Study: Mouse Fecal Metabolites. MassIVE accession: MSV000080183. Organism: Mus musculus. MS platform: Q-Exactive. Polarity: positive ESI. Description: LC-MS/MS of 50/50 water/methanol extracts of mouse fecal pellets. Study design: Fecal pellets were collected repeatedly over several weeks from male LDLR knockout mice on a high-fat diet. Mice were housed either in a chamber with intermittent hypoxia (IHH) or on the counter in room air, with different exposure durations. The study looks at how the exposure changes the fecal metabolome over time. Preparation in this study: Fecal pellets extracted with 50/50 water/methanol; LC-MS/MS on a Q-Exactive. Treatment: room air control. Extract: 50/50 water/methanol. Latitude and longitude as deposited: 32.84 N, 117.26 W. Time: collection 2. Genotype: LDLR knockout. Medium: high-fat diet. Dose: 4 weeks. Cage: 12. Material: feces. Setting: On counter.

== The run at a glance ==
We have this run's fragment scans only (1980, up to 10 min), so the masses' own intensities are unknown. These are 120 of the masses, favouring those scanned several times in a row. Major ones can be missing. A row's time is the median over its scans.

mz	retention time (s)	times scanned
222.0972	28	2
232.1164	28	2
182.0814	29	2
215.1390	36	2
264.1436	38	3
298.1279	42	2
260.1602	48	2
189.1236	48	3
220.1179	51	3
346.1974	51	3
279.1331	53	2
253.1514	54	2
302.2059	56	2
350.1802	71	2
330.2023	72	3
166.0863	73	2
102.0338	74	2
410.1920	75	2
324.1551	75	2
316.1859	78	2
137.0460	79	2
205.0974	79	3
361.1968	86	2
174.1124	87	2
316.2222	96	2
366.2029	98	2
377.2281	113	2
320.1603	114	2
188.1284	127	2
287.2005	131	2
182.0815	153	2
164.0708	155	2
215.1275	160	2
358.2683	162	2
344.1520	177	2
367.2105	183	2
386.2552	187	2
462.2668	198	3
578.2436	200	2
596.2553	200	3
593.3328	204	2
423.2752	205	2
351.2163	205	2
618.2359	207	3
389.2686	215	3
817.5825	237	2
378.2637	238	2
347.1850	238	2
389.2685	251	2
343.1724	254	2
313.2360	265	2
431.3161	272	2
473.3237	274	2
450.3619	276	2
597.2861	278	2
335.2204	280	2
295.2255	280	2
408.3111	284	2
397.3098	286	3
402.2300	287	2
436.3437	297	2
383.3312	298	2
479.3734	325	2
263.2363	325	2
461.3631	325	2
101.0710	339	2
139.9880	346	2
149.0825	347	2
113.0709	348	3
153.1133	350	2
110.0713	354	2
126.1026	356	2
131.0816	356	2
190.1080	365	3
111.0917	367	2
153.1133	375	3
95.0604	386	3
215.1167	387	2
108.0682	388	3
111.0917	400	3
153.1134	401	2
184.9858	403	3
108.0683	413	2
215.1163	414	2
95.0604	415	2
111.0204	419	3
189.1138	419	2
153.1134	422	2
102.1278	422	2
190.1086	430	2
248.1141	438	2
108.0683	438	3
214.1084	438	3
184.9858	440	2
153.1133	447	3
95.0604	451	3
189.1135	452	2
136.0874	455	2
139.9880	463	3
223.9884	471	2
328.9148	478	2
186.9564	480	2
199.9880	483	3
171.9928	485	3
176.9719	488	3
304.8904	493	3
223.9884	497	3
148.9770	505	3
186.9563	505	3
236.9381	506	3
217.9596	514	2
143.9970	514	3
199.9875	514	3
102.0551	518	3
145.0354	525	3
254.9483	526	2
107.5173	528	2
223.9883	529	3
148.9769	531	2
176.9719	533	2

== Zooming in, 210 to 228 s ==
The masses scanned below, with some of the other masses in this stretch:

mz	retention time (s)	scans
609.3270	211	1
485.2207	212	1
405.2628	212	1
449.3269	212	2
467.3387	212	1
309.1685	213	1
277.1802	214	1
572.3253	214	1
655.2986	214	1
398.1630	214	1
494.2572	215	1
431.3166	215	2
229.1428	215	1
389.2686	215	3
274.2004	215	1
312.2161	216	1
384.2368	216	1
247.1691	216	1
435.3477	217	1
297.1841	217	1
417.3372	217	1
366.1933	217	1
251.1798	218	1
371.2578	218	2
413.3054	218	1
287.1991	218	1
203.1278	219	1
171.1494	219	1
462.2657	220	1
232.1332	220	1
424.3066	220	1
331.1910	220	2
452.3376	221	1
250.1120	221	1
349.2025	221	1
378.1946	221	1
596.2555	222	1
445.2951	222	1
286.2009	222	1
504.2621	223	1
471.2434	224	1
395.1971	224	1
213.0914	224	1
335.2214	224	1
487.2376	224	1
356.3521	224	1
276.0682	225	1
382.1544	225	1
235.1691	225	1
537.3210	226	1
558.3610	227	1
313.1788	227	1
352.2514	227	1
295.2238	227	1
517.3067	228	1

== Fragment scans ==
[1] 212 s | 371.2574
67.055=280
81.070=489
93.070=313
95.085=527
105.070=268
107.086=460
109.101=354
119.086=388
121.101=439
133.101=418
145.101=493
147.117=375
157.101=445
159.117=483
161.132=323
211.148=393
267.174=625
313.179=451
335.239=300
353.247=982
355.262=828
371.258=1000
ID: Ion formula C24H35O3+; adduct and structure open. Class: Steroids and steroid derivatives.
Peak assignments:
  m/z 67.055 C5H7+
  m/z 81.070 C6H9+
  m/z 93.070 C7H9+
  m/z 95.085 C7H11+
  m/z 105.070 C8H9+
  m/z 107.086 C8H11+
  m/z 109.101 C8H13+
  m/z 119.086 C9H11+
  m/z 121.101 C9H13+
  m/z 133.101 C10H13+
  m/z 145.101 C11H13+
  m/z 147.117 C11H15+
  m/z 157.101 C12H13+
  m/z 159.117 C12H15+
  m/z 161.132 C12H17+
  m/z 211.148 C16H19+
  m/z 267.174 C19H23O+
  m/z 313.179 C20H25O3+ (loss of C4H10)
  m/z 335.239 C24H31O+ (loss of 2 H2O)
  m/z 353.247 C24H33O2+ (loss of H2O)
  m/z 371.258 precursor

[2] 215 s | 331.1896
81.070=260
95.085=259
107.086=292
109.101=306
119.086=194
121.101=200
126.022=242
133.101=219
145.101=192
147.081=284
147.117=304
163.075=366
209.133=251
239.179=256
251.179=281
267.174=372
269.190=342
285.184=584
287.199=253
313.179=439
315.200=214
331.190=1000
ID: Ion formula C20H27O4+; adduct and structure open.
Peak assignments:
  m/z 81.070 C6H9+
  m/z 95.085 C7H11+
  m/z 107.086 C8H11+
  m/z 109.101 C8H13+
  m/z 119.086 C9H11+
  m/z 121.101 C9H13+
  m/z 133.101 C10H13+
  m/z 145.101 C11H13+
  m/z 147.081 C10H11O+
  m/z 147.117 C11H15+
  m/z 163.075 C10H11O2+
  m/z 209.133 C16H17+
  m/z 239.179 C18H23+ (loss of C2H4O4)
  m/z 251.179 C19H23+ (loss of CH4O4)
  m/z 267.174 C19H23O+ (loss of CH2O2 + H2O)
  m/z 269.190 C19H25O+ (loss of CH2O3)
  m/z 285.184 C19H25O2+ (loss of CH2O2)
  m/z 287.199 C19H27O2+ (loss of CO2)
  m/z 313.179 C20H25O3+ (loss of H2O)
  m/z 331.190 precursor

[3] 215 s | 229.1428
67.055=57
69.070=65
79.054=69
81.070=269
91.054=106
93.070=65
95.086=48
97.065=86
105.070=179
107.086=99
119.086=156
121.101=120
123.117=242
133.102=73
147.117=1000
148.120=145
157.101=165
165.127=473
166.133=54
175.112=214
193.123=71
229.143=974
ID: Ion formula C12H21O4+; adduct and structure open.
Peak assignments:
  m/z 67.055 C5H7+
  m/z 69.070 C5H9+
  m/z 79.054 C6H7+
  m/z 81.070 C6H9+
  m/z 91.054 C7H7+
  m/z 93.070 C7H9+
  m/z 95.086 C7H11+
  m/z 97.065 C6H9O+
  m/z 105.070 C8H9+
  m/z 107.086 C8H11+
  m/z 119.086 C9H11+
  m/z 121.101 C9H13+
  m/z 123.117 C9H15+
  m/z 133.102 C10H13+
  m/z 147.117 C11H15+
  m/z 157.101 C12H13+
  m/z 165.127 C11H17O+ (loss of CH2O2 + H2O)
  m/z 175.112 C12H15O+ (loss of 3 H2O)
  m/z 193.123 C12H17O2+ (loss of 2 H2O)
  m/z 229.143 precursor

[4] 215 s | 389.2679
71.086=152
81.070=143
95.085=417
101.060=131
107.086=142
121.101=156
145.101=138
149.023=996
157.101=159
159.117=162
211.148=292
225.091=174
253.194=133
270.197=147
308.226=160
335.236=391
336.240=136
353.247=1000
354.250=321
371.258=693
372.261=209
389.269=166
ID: Ion formula C24H37O4+; adduct and structure open. Class: Steroids and steroid derivatives.
Peak assignments:
  m/z 71.086 C5H11+
  m/z 81.070 C6H9+
  m/z 95.085 C7H11+
  m/z 101.060 C5H9O2+
  m/z 107.086 C8H11+
  m/z 121.101 C9H13+
  m/z 145.101 C11H13+
  m/z 149.023 C8H5O3+
  m/z 157.101 C12H13+
  m/z 159.117 C12H15+
  m/z 211.148 C16H19+
  m/z 253.194 C19H25+
  m/z 270.197 C19H26O+•
  m/z 335.236 C24H31O+ (loss of 3 H2O)
  m/z 353.247 C24H33O2+ (loss of 2 H2O)
  m/z 371.258 C24H35O3+ (loss of H2O)
  m/z 389.269 precursor

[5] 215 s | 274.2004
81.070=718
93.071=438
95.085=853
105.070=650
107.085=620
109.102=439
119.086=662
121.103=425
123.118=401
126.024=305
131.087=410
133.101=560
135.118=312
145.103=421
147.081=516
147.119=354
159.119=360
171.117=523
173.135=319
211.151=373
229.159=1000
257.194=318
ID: Tentative composition C14H28NO4+. This scan alone may not settle the call.

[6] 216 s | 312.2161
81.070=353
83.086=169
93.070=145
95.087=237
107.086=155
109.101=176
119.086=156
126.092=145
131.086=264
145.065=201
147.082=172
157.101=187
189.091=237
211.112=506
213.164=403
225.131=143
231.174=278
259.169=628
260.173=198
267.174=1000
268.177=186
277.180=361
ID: Likely formula C17H26O4 ([M+NH4]+, ion C17H30NO4+).
Peak assignments:
  m/z 81.070 C6H9+
  m/z 83.086 C6H11+
  m/z 93.070 C7H9+
  m/z 95.087 C7H11+
  m/z 107.086 C8H11+
  m/z 109.101 C8H13+
  m/z 119.086 C9H11+
  m/z 131.086 C10H11+
  m/z 145.065 C10H9O+
  m/z 157.101 C12H13+
  m/z 213.164 C16H21+
  m/z 231.174 C16H23O+
  m/z 259.169 C17H23O2+ (loss of 2 H2O + NH3)
  m/z 277.180 C17H25O3+ (loss of H2O + NH3)

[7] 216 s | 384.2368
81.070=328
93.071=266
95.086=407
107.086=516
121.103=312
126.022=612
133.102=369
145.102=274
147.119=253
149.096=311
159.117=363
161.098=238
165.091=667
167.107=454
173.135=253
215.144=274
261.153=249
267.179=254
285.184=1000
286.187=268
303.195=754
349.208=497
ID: Ion formula C20H34NO6+; adduct and structure open.
Peak assignments:
  m/z 81.070 C6H9+
  m/z 93.071 C7H9+
  m/z 95.086 C7H11+
  m/z 107.086 C8H11+
  m/z 133.102 C10H13+
  m/z 145.102 C11H13+
  m/z 149.096 C10H13O+
  m/z 159.117 C12H15+
  m/z 165.091 C10H13O2+
  m/z 167.107 C10H15O2+
  m/z 267.179 C12H27O6+
  m/z 285.184 C19H25O2+
  m/z 303.195 C19H27O3+

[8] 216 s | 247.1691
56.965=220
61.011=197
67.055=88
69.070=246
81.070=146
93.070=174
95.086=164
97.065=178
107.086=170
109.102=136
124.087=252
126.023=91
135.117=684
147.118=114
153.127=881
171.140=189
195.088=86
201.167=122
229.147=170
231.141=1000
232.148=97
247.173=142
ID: Ion formula C16H23O2+; adduct and structure open.
Peak assignments:
  m/z 67.055 C5H7+
  m/z 69.070 C5H9+
  m/z 81.070 C6H9+
  m/z 93.070 C7H9+
  m/z 95.086 C7H11+
  m/z 97.065 C6H9O+
  m/z 107.086 C8H11+
  m/z 135.117 C10H15+
  m/z 147.118 C11H15+
  m/z 153.127 C10H17O+ (loss of C6H6O)
Candidates, with the chance of each:
  10-phenoxydecanoic acid, O=C(O)CCCCCCCCCOc1ccccc1 as [M+H-H2O]+, p=6%
  C=CCCCCCCCC(=O)Oc1ccccc1 as [M+H]+ (in silico), p=5%
  something else, p=89%

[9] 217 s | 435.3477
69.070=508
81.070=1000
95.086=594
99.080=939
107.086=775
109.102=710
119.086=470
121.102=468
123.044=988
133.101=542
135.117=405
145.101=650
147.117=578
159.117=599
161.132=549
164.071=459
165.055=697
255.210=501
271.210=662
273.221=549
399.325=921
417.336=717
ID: Ion formula C27H47O4+; adduct and structure open.
Peak assignments:
  m/z 69.070 C5H9+
  m/z 81.070 C6H9+
  m/z 95.086 C7H11+
  m/z 99.080 C6H11O+
  m/z 107.086 C8H11+
  m/z 119.086 C9H11+
  m/z 121.102 C9H13+
  m/z 123.044 C7H7O2+
  m/z 133.101 C10H13+
  m/z 135.117 C10H15+
  m/z 145.101 C11H13+
  m/z 147.117 C11H15+
  m/z 159.117 C12H15+
  m/z 161.132 C12H17+
  m/z 165.055 C9H9O3+
  m/z 273.221 C19H29O+
  m/z 399.325 C27H43O2+ (loss of 2 H2O)
  m/z 417.336 C27H45O3+ (loss of H2O)

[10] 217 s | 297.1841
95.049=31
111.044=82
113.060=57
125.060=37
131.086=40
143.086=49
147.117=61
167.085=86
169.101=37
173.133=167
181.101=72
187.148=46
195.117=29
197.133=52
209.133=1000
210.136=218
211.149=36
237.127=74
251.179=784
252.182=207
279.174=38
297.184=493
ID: Likely formula C20H24O2 ([M+H]+, ion C20H25O2+).
Peak assignments:
  m/z 111.044 C6H7O2+
  m/z 113.060 C6H9O2+
  m/z 143.086 C11H11+
  m/z 147.117 C11H15+
  m/z 167.085 C13H11+
  m/z 173.133 C13H17+
  m/z 181.101 C14H13+
  m/z 187.148 C14H19+
  m/z 197.133 C15H17+
  m/z 209.133 C16H17+ (loss of C4H8O2)
  m/z 237.127 C17H17O+ (loss of C3H8O)
  m/z 251.179 C19H23+ (loss of CH2O2)
  m/z 297.184 precursor
Candidates for C20H24O2 [M+H]+, with the chance of each:
  CC(C)c1ccc2c(c1)CCC1C3=C(CCC21C)C(=O)OC3, p=44%
  something else, p=56%

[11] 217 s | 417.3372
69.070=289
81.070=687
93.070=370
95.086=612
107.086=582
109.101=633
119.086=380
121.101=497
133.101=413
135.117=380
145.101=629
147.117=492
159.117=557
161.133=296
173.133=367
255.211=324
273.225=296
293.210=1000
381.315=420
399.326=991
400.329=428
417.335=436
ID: Ion formula C27H45O3+; adduct and structure open.
Peak assignments:
  m/z 69.070 C5H9+
  m/z 81.070 C6H9+
  m/z 93.070 C7H9+
  m/z 95.086 C7H11+
  m/z 107.086 C8H11+
  m/z 109.101 C8H13+
  m/z 119.086 C9H11+
  m/z 121.101 C9H13+
  m/z 133.101 C10H13+
  m/z 135.117 C10H15+
  m/z 145.101 C11H13+
  m/z 147.117 C11H15+
  m/z 159.117 C12H15+
  m/z 161.133 C12H17+
  m/z 173.133 C13H17+
  m/z 255.211 C19H27+
  m/z 293.210 C18H29O3+
  m/z 381.315 C27H41O+ (loss of 2 H2O)
  m/z 399.326 C27H43O2+ (loss of H2O)
  m/z 417.335 precursor

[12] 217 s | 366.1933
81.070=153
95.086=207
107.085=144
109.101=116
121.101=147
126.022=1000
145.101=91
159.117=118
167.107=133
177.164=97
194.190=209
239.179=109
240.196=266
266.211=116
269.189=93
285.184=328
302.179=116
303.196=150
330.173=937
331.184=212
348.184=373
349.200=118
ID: Likely formula C16H31NO6S ([M+H]+, ion C16H32NO6S+).
Peak assignments:
  m/z 81.070 C6H9+
  m/z 95.086 C7H11+
  m/z 107.085 C8H11+
  m/z 109.101 C8H13+
  m/z 121.101 C9H13+
  m/z 126.022 C2H8NO3S+
  m/z 145.101 C11H13+
  m/z 159.117 C12H15+
  m/z 167.107 C10H15O2+
  m/z 177.164 C13H21+
  m/z 194.190 C13H24N+
  m/z 240.196 C14H26NO2+
  m/z 266.211 C16H28NO2+
  m/z 302.179 C15H28NO3S+ (loss of CH2O2 + H2O)
  m/z 330.173 C16H28NO4S+ (loss of 2 H2O)
  m/z 348.184 C16H30NO5S+ (loss of H2O)
Candidates for C16H31NO6S [M+H]+, with the chance of each:
  O=C(O)CCCCCCCCCCCCC(=O)NCCS(=O)(=O)O (in silico), p=18%
  something else, p=82%

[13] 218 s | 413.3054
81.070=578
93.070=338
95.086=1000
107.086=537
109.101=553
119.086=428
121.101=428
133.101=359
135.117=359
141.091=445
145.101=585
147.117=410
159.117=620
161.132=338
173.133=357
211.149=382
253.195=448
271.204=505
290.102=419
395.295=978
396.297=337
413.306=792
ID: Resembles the [M+H-H2O]+ spectrum of 9-acetyl-17-hydroxy-10,14-dimethyl-20-oxahexacyclo[11.9.0.0<2,10>.0<4,9>.0<14, 19>.0<19,21>]docosane (CC(=O)C12CCCCC1CC1C3CC4OC45CC(O)CCC5(C)C3CCC12C, m/z 369.2788); the precursor differs by +C2H4O. Ion formula C27H41O3+. The link is tentative.
Peak assignments:
  m/z 81.070 C6H9+
  m/z 93.070 C7H9+
  m/z 95.086 C7H11+
  m/z 107.086 C8H11+
  m/z 109.101 C8H13+
  m/z 119.086 C9H11+
  m/z 121.101 C9H13+
  m/z 133.101 C10H13+
  m/z 135.117 C10H15+
  m/z 145.101 C11H13+
  m/z 147.117 C11H15+
  m/z 159.117 C12H15+
  m/z 161.132 C12H17+
  m/z 173.133 C13H17+
  m/z 211.149 C16H19+
  m/z 271.204 C19H27O+
  m/z 395.295 C27H39O2+ (loss of H2O)
  m/z 413.306 precursor

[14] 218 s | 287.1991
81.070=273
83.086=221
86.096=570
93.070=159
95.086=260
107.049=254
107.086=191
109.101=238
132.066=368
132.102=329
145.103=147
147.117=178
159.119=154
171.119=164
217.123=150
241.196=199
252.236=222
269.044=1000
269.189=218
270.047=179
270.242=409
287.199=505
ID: Precursor loses H2O to 269.189. Fragments with one fitting formula: 147.117 C11H15+, 109.101 C8H13+, 107.086 C8H11+, 95.086 C7H11+, 93.070 C7H9+, 86.096 C5H12N+, 83.086 C6H11+, 81.070 C6H9+.

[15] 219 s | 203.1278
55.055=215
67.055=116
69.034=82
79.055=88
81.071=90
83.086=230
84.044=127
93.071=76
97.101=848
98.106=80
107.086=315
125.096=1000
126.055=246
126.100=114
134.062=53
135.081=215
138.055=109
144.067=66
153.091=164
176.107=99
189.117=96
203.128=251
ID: Tentatively COC(=O)CCCCCCCC(=O)O (C10H18O4, [M+H]+).
Peak assignments:
  m/z 55.055 C4H7+
  m/z 67.055 C5H7+
  m/z 69.034 C4H5O+
  m/z 79.055 C6H7+
  m/z 81.071 C6H9+
  m/z 83.086 C6H11+
  m/z 93.071 C7H9+
  m/z 97.101 C7H13+
  m/z 107.086 C8H11+
  m/z 125.096 C8H13O+ (loss of C2H6O3)
  m/z 135.081 C9H11O+
  m/z 153.091 C9H13O2+
  m/z 203.128 precursor
Candidates for C10H18O4 [M+H]+, with the chance of each:
  COC(=O)CCCCCCCC(=O)O, p=64%
  Sebacic acid, O=C(O)CCCCCCCCC(=O)O, p=9%
  something else, p=27%

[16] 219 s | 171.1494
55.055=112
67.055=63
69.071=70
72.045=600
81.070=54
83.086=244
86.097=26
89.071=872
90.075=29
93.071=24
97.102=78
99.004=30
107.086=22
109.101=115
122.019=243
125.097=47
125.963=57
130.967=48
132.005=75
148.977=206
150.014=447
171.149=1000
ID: Tentatively 3-Cyclohexyl-1,1-dimethylurea, CN(C)C(=O)NC1CCCCC1 (C9H18N2O, [M+H]+).
Peak assignments:
  m/z 55.055 C4H7+
  m/z 67.055 C5H7+
  m/z 69.071 C5H9+
  m/z 72.045 C3H6NO+ (loss of C6H13N)
  m/z 81.070 C6H9+ (loss of C3H10N2O)
  m/z 83.086 C6H11+ (loss of C3H8N2O)
  m/z 89.071 C3H9N2O+ (loss of C6H10)
  m/z 97.102 C7H13+ (loss of C2H6N2O)
  m/z 109.101 C8H13+ (loss of CH6N2O)
  m/z 171.149 precursor
Candidates for C9H18N2O [M+H]+, with the chance of each:
  3-Cyclohexyl-1,1-dimethylurea, CN(C)C(=O)NC1CCCCC1, p=62%
  something else, p=38%

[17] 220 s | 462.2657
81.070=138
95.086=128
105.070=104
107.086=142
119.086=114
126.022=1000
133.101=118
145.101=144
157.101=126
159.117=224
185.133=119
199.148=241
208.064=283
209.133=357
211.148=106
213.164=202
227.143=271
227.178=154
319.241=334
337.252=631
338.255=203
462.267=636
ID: Tentative composition C26H40NO4S+. Possibly formed in the source.
Peak assignments:
  m/z 81.070 C6H9+
  m/z 95.086 C7H11+
  m/z 105.070 C8H9+
  m/z 107.086 C8H11+
  m/z 119.086 C9H11+
  m/z 126.022 C2H8NO3S+
  m/z 133.101 C10H13+
  m/z 145.101 C11H13+
  m/z 157.101 C12H13+
  m/z 159.117 C12H15+
  m/z 185.133 C14H17+
  m/z 199.148 C15H19+
  m/z 208.064 C7H14NO4S+
  m/z 209.133 C16H17+
  m/z 211.148 C16H19+
  m/z 213.164 C16H21+
  m/z 227.143 C16H19O+
  m/z 227.178 C17H23+
  m/z 319.241 C24H31+
  m/z 337.252 C24H33O+
  m/z 462.267 precursor

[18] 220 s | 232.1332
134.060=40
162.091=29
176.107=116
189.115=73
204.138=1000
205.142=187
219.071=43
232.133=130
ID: Ion formula C14H18NO2+; adduct and structure open.
Peak assignments:
  m/z 134.060 C8H8NO+ (loss of C6H10O)
  m/z 176.107 C11H14NO+ (loss of C3H4O)
  m/z 204.138 C13H18NO+ (loss of CO)
  m/z 232.133 precursor

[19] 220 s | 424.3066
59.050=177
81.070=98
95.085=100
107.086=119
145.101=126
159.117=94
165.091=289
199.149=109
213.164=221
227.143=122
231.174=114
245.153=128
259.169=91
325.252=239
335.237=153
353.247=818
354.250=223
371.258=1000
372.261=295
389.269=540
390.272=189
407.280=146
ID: [M+NH4]+ of C24H38O5; probably 3-alpha-7-beta-12-keto, CC(CCC(=O)O)C1CCC2C3C(O)CC4CC(O)CCC4(C)C3CC(=O)C12C or a near isomer. Class: Steroids and steroid derivatives.
Peak assignments:
  m/z 59.050 C3H7O+
  m/z 81.070 C6H9+
  m/z 95.085 C7H11+
  m/z 107.086 C8H11+
  m/z 145.101 C11H13+
  m/z 159.117 C12H15+
  m/z 165.091 C10H13O2+
  m/z 199.149 C15H19+
  m/z 213.164 C16H21+
  m/z 227.143 C16H19O+
  m/z 231.174 C16H23O+
  m/z 325.252 C23H33O+
  m/z 335.237 C24H31O+
  m/z 353.247 C24H33O2+
  m/z 371.258 C24H35O3+ (loss of 2 H2O + NH3)
  m/z 389.269 C24H37O4+ (loss of H2O + NH3)
  m/z 407.280 C24H39O5+ (loss of NH3)
Candidates for C24H38O5 [M+NH4]+, with the chance of each:
  3-alpha-7-beta-12-keto, CC(CCC(=O)O)C1CCC2C3C(O)CC4CC(O)CCC4(C)C3CC(=O)C12C, p=47%
  CC(CCC(=O)O)C1CCC2C3C(=O)C(O)C4CC(O)CCC4(C)C3CCC12C, p=5%
  3alpha,12beta-Dihydroxy-11-oxo-5beta-cholan-24-oic Acid, CC(CCC(=O)O)C1CCC2C3CCC4CC(O)CCC4(C)C3C(=O)C(O)C12C, p=4%
  CC(CCC(=O)O)C1CCC2C3OC(=O)CC4CC(O)CCC4(C)C3CCC12C, p=3%
  CC(CCC(=O)O)C1CC(=O)C2C3CCC4CC(O)CCC4(C)C3CC(O)C12C, p=3%
  something else, p=38%

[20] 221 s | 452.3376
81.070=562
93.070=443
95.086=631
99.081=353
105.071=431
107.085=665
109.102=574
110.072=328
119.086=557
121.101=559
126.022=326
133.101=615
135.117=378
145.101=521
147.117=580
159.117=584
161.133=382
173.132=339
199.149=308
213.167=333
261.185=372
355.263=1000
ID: Ion formula C26H46NO5+; adduct and structure open.
Peak assignments:
  m/z 81.070 C6H9+
  m/z 93.070 C7H9+
  m/z 95.086 C7H11+
  m/z 99.081 C6H11O+
  m/z 107.085 C8H11+
  m/z 119.086 C9H11+
  m/z 121.101 C9H13+
  m/z 133.101 C10H13+
  m/z 135.117 C10H15+
  m/z 145.101 C11H13+
  m/z 147.117 C11H15+
  m/z 159.117 C12H15+
  m/z 161.133 C12H17+
  m/z 173.132 C13H17+
  m/z 199.149 C15H19+
  m/z 261.185 C17H25O2+
  m/z 355.263 C24H35O2+

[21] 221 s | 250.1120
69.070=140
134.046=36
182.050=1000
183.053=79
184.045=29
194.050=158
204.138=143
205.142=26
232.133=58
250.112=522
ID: Tentatively N-(3-methylbut-2-enyl)-2-methylsulfanyl-7H-purin-6-amine, CSc1nc(NCC=C(C)C)c2[nH]cnc2n1 (C11H15N5S, [M+H]+).
Peak assignments:
  m/z 69.070 C5H9+
  m/z 182.050 C6H8N5S+ (loss of C5H8)
  m/z 194.050 C7H8N5S+ (loss of C4H8)
  m/z 204.138 C11H16N4+•
  m/z 250.112 precursor
Candidates for C11H15N5S [M+H]+, with the chance of each:
  N-(3-methylbut-2-enyl)-2-methylsulfanyl-7H-purin-6-amine, CSc1nc(NCC=C(C)C)c2[nH]cnc2n1, p=69%
  something else, p=31%

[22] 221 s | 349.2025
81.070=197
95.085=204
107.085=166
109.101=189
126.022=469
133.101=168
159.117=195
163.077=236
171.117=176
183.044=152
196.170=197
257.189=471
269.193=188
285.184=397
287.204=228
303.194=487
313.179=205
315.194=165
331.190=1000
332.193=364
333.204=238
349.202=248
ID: Likely formula C20H28O5 ([M+H]+, ion C20H29O5+).
Peak assignments:
  m/z 81.070 C6H9+
  m/z 95.085 C7H11+
  m/z 107.085 C8H11+
  m/z 109.101 C8H13+
  m/z 133.101 C10H13+
  m/z 159.117 C12H15+
  m/z 171.117 C13H15+
  m/z 183.044 C12H7O2+
  m/z 257.189 C18H25O+ (loss of C2H4O4)
  m/z 285.184 C19H25O2+ (loss of CH2O2 + H2O)
  m/z 303.194 C19H27O3+ (loss of CH2O2)
  m/z 313.179 C20H25O3+ (loss of 2 H2O)
  m/z 331.190 C20H27O4+ (loss of H2O)
  m/z 349.202 precursor
Candidates for C20H28O5 [M+H]+, with the chance of each:
  Gibberellin A53, C=C1CC23CC1(O)CCC2C1(C)CCCC(C)(C(=O)O)C1C3C(=O)O, p=12%
  something else, p=88%

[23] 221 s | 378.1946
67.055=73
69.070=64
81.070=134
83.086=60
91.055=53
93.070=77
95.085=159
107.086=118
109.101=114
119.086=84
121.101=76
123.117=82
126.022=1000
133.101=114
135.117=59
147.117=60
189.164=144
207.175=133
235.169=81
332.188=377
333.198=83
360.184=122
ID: Tentatively the lipid FA 15:2;O2 amide of taurine (C17H31NO6S, [M+H]+).
Peak assignments:
  m/z 67.055 C5H7+
  m/z 69.070 C5H9+
  m/z 81.070 C6H9+
  m/z 83.086 C6H11+
  m/z 91.055 C7H7+
  m/z 93.070 C7H9+
  m/z 95.085 C7H11+
  m/z 107.086 C8H11+
  m/z 109.101 C8H13+
  m/z 119.086 C9H11+
  m/z 121.101 C9H13+
  m/z 123.117 C9H15+
  m/z 126.022 C2H8NO3S+
  m/z 133.101 C10H13+
  m/z 135.117 C10H15+
  m/z 147.117 C11H15+
  m/z 189.164 C14H21+
  m/z 207.175 C14H23O+
  m/z 235.169 C15H23O2+
  m/z 332.188 C16H30NO4S+ (loss of CH2O2)
  m/z 360.184 C17H30NO5S+ (loss of H2O)

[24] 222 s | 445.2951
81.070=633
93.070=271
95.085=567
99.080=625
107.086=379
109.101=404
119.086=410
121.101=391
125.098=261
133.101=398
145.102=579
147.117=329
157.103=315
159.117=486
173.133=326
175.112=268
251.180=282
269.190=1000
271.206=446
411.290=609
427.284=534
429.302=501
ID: Ion formula C27H41O5+; adduct and structure open. Class: Steroids and steroid derivatives.
Peak assignments:
  m/z 81.070 C6H9+
  m/z 93.070 C7H9+
  m/z 95.085 C7H11+
  m/z 99.080 C6H11O+
  m/z 107.086 C8H11+
  m/z 109.101 C8H13+
  m/z 119.086 C9H11+
  m/z 121.101 C9H13+
  m/z 133.101 C10H13+
  m/z 145.102 C11H13+
  m/z 147.117 C11H15+
  m/z 159.117 C12H15+
  m/z 173.133 C13H17+
  m/z 175.112 C12H15O+
  m/z 251.180 C19H23+
  m/z 269.190 C19H25O+
  m/z 271.206 C19H27O+
  m/z 427.284 C27H39O4+ (loss of H2O)

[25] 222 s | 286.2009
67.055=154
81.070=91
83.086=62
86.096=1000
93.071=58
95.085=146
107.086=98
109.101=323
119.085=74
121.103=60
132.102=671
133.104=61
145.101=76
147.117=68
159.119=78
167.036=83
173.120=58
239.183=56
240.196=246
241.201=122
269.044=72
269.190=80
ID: Ion formula C15H28NO4+; adduct and structure open. Class: Carboxylic acids and derivatives.
Peak assignments:
  m/z 67.055 C5H7+
  m/z 81.070 C6H9+
  m/z 83.086 C6H11+
  m/z 86.096 C5H12N+
  m/z 93.071 C7H9+
  m/z 95.085 C7H11+
  m/z 107.086 C8H11+
  m/z 109.101 C8H13+
  m/z 119.085 C9H11+
  m/z 132.102 C6H14NO2+
  m/z 145.101 C11H13+
  m/z 147.117 C11H15+
  m/z 240.196 C14H26NO2+ (loss of CH2O2)

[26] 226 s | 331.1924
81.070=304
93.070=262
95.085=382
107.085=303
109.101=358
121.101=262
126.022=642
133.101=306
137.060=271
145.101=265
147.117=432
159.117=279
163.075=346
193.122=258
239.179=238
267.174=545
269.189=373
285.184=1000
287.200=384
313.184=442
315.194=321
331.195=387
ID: Ion formula C20H27O4+; adduct and structure open.
Peak assignments:
  m/z 81.070 C6H9+
  m/z 93.070 C7H9+
  m/z 95.085 C7H11+
  m/z 107.085 C8H11+
  m/z 109.101 C8H13+
  m/z 121.101 C9H13+
  m/z 133.101 C10H13+
  m/z 137.060 C8H9O2+
  m/z 145.101 C11H13+
  m/z 147.117 C11H15+
  m/z 159.117 C12H15+
  m/z 163.075 C10H11O2+
  m/z 193.122 C12H17O2+
  m/z 239.179 C18H23+ (loss of C2H4O4)
  m/z 267.174 C19H23O+ (loss of CH2O2 + H2O)
  m/z 269.189 C19H25O+ (loss of CH2O3)
  m/z 285.184 C19H25O2+ (loss of CH2O2)
  m/z 287.200 C19H27O2+ (loss of CO2)

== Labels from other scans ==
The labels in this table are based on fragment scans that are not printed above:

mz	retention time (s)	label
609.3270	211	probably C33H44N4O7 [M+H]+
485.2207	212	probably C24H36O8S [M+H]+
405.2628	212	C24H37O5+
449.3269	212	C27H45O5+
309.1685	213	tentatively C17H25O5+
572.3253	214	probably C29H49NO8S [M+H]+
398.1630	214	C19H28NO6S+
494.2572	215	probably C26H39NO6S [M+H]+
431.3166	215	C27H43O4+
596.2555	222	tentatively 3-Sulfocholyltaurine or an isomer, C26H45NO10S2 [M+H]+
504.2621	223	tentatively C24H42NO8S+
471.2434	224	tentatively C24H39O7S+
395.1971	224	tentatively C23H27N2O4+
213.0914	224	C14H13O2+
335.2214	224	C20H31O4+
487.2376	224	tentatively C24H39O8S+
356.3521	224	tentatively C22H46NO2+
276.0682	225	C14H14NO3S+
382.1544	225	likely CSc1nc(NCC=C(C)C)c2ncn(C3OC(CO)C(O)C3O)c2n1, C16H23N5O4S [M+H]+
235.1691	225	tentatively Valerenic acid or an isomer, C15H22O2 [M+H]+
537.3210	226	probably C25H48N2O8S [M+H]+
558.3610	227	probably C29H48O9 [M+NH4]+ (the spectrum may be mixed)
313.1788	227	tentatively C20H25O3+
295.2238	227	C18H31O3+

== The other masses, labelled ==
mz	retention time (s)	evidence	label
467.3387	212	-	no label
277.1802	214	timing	probably [M+H-H2O]+ of the molecule that gives 312.2161 (C17H26O4)
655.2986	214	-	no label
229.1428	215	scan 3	C12H21O4+
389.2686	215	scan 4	C24H37O4+
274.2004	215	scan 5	tentatively C14H28NO4+
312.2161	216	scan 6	probably C17H26O4 [M+NH4]+
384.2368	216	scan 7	C20H34NO6+
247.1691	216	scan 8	C16H23O2+
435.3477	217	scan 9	C27H47O4+
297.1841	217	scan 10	probably C20H24O2 [M+H]+
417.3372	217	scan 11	C27H45O3+
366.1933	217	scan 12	probably C16H31NO6S [M+H]+
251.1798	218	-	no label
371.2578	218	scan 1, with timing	probably [M+H-2H2O]+ of the molecule that gives 424.3066 (likely 3-alpha-7-beta-12-keto or an isomer)
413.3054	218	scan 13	C27H41O3+
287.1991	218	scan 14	no label
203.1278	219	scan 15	tentatively COC(=O)CCCCCCCC(=O)O, C10H18O4 [M+H]+
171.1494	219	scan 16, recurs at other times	tentatively 3-Cyclohexyl-1,1-dimethylurea, C9H18N2O [M+H]+ (perhaps background, or a peak's tail)
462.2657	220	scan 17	tentatively C26H40NO4S+
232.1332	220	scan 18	C14H18NO2+
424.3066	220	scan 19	likely 3-alpha-7-beta-12-keto or an isomer, C24H38O5 [M+NH4]+
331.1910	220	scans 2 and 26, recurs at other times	C20H27O4+ (perhaps background, or a peak's tail)
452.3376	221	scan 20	C26H46NO5+
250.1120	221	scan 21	tentatively N-(3-methylbut-2-enyl)-2-methylsulfanyl-7H-purin-6-amine, C11H15N5S [M+H]+
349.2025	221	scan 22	probably C20H28O5 [M+H]+
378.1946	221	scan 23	tentatively FA 15:2;O2 amide of taurine, C17H31NO6S [M+H]+
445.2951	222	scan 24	C27H41O5+
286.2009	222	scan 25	C15H28NO4+
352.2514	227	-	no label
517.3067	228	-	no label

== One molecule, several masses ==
- At 216 s, 2 masses probably come from one molecule, C17H26O4: 312.2161 [M+NH4]+ and 277.1802 [M+H-H2O]+.
- At 220 s, 2 masses probably come from one molecule, likely 3-alpha-7-beta-12-keto or an isomer (C24H38O5): 424.3066 [M+NH4]+ and 371.2578 [M+H-2H2O]+.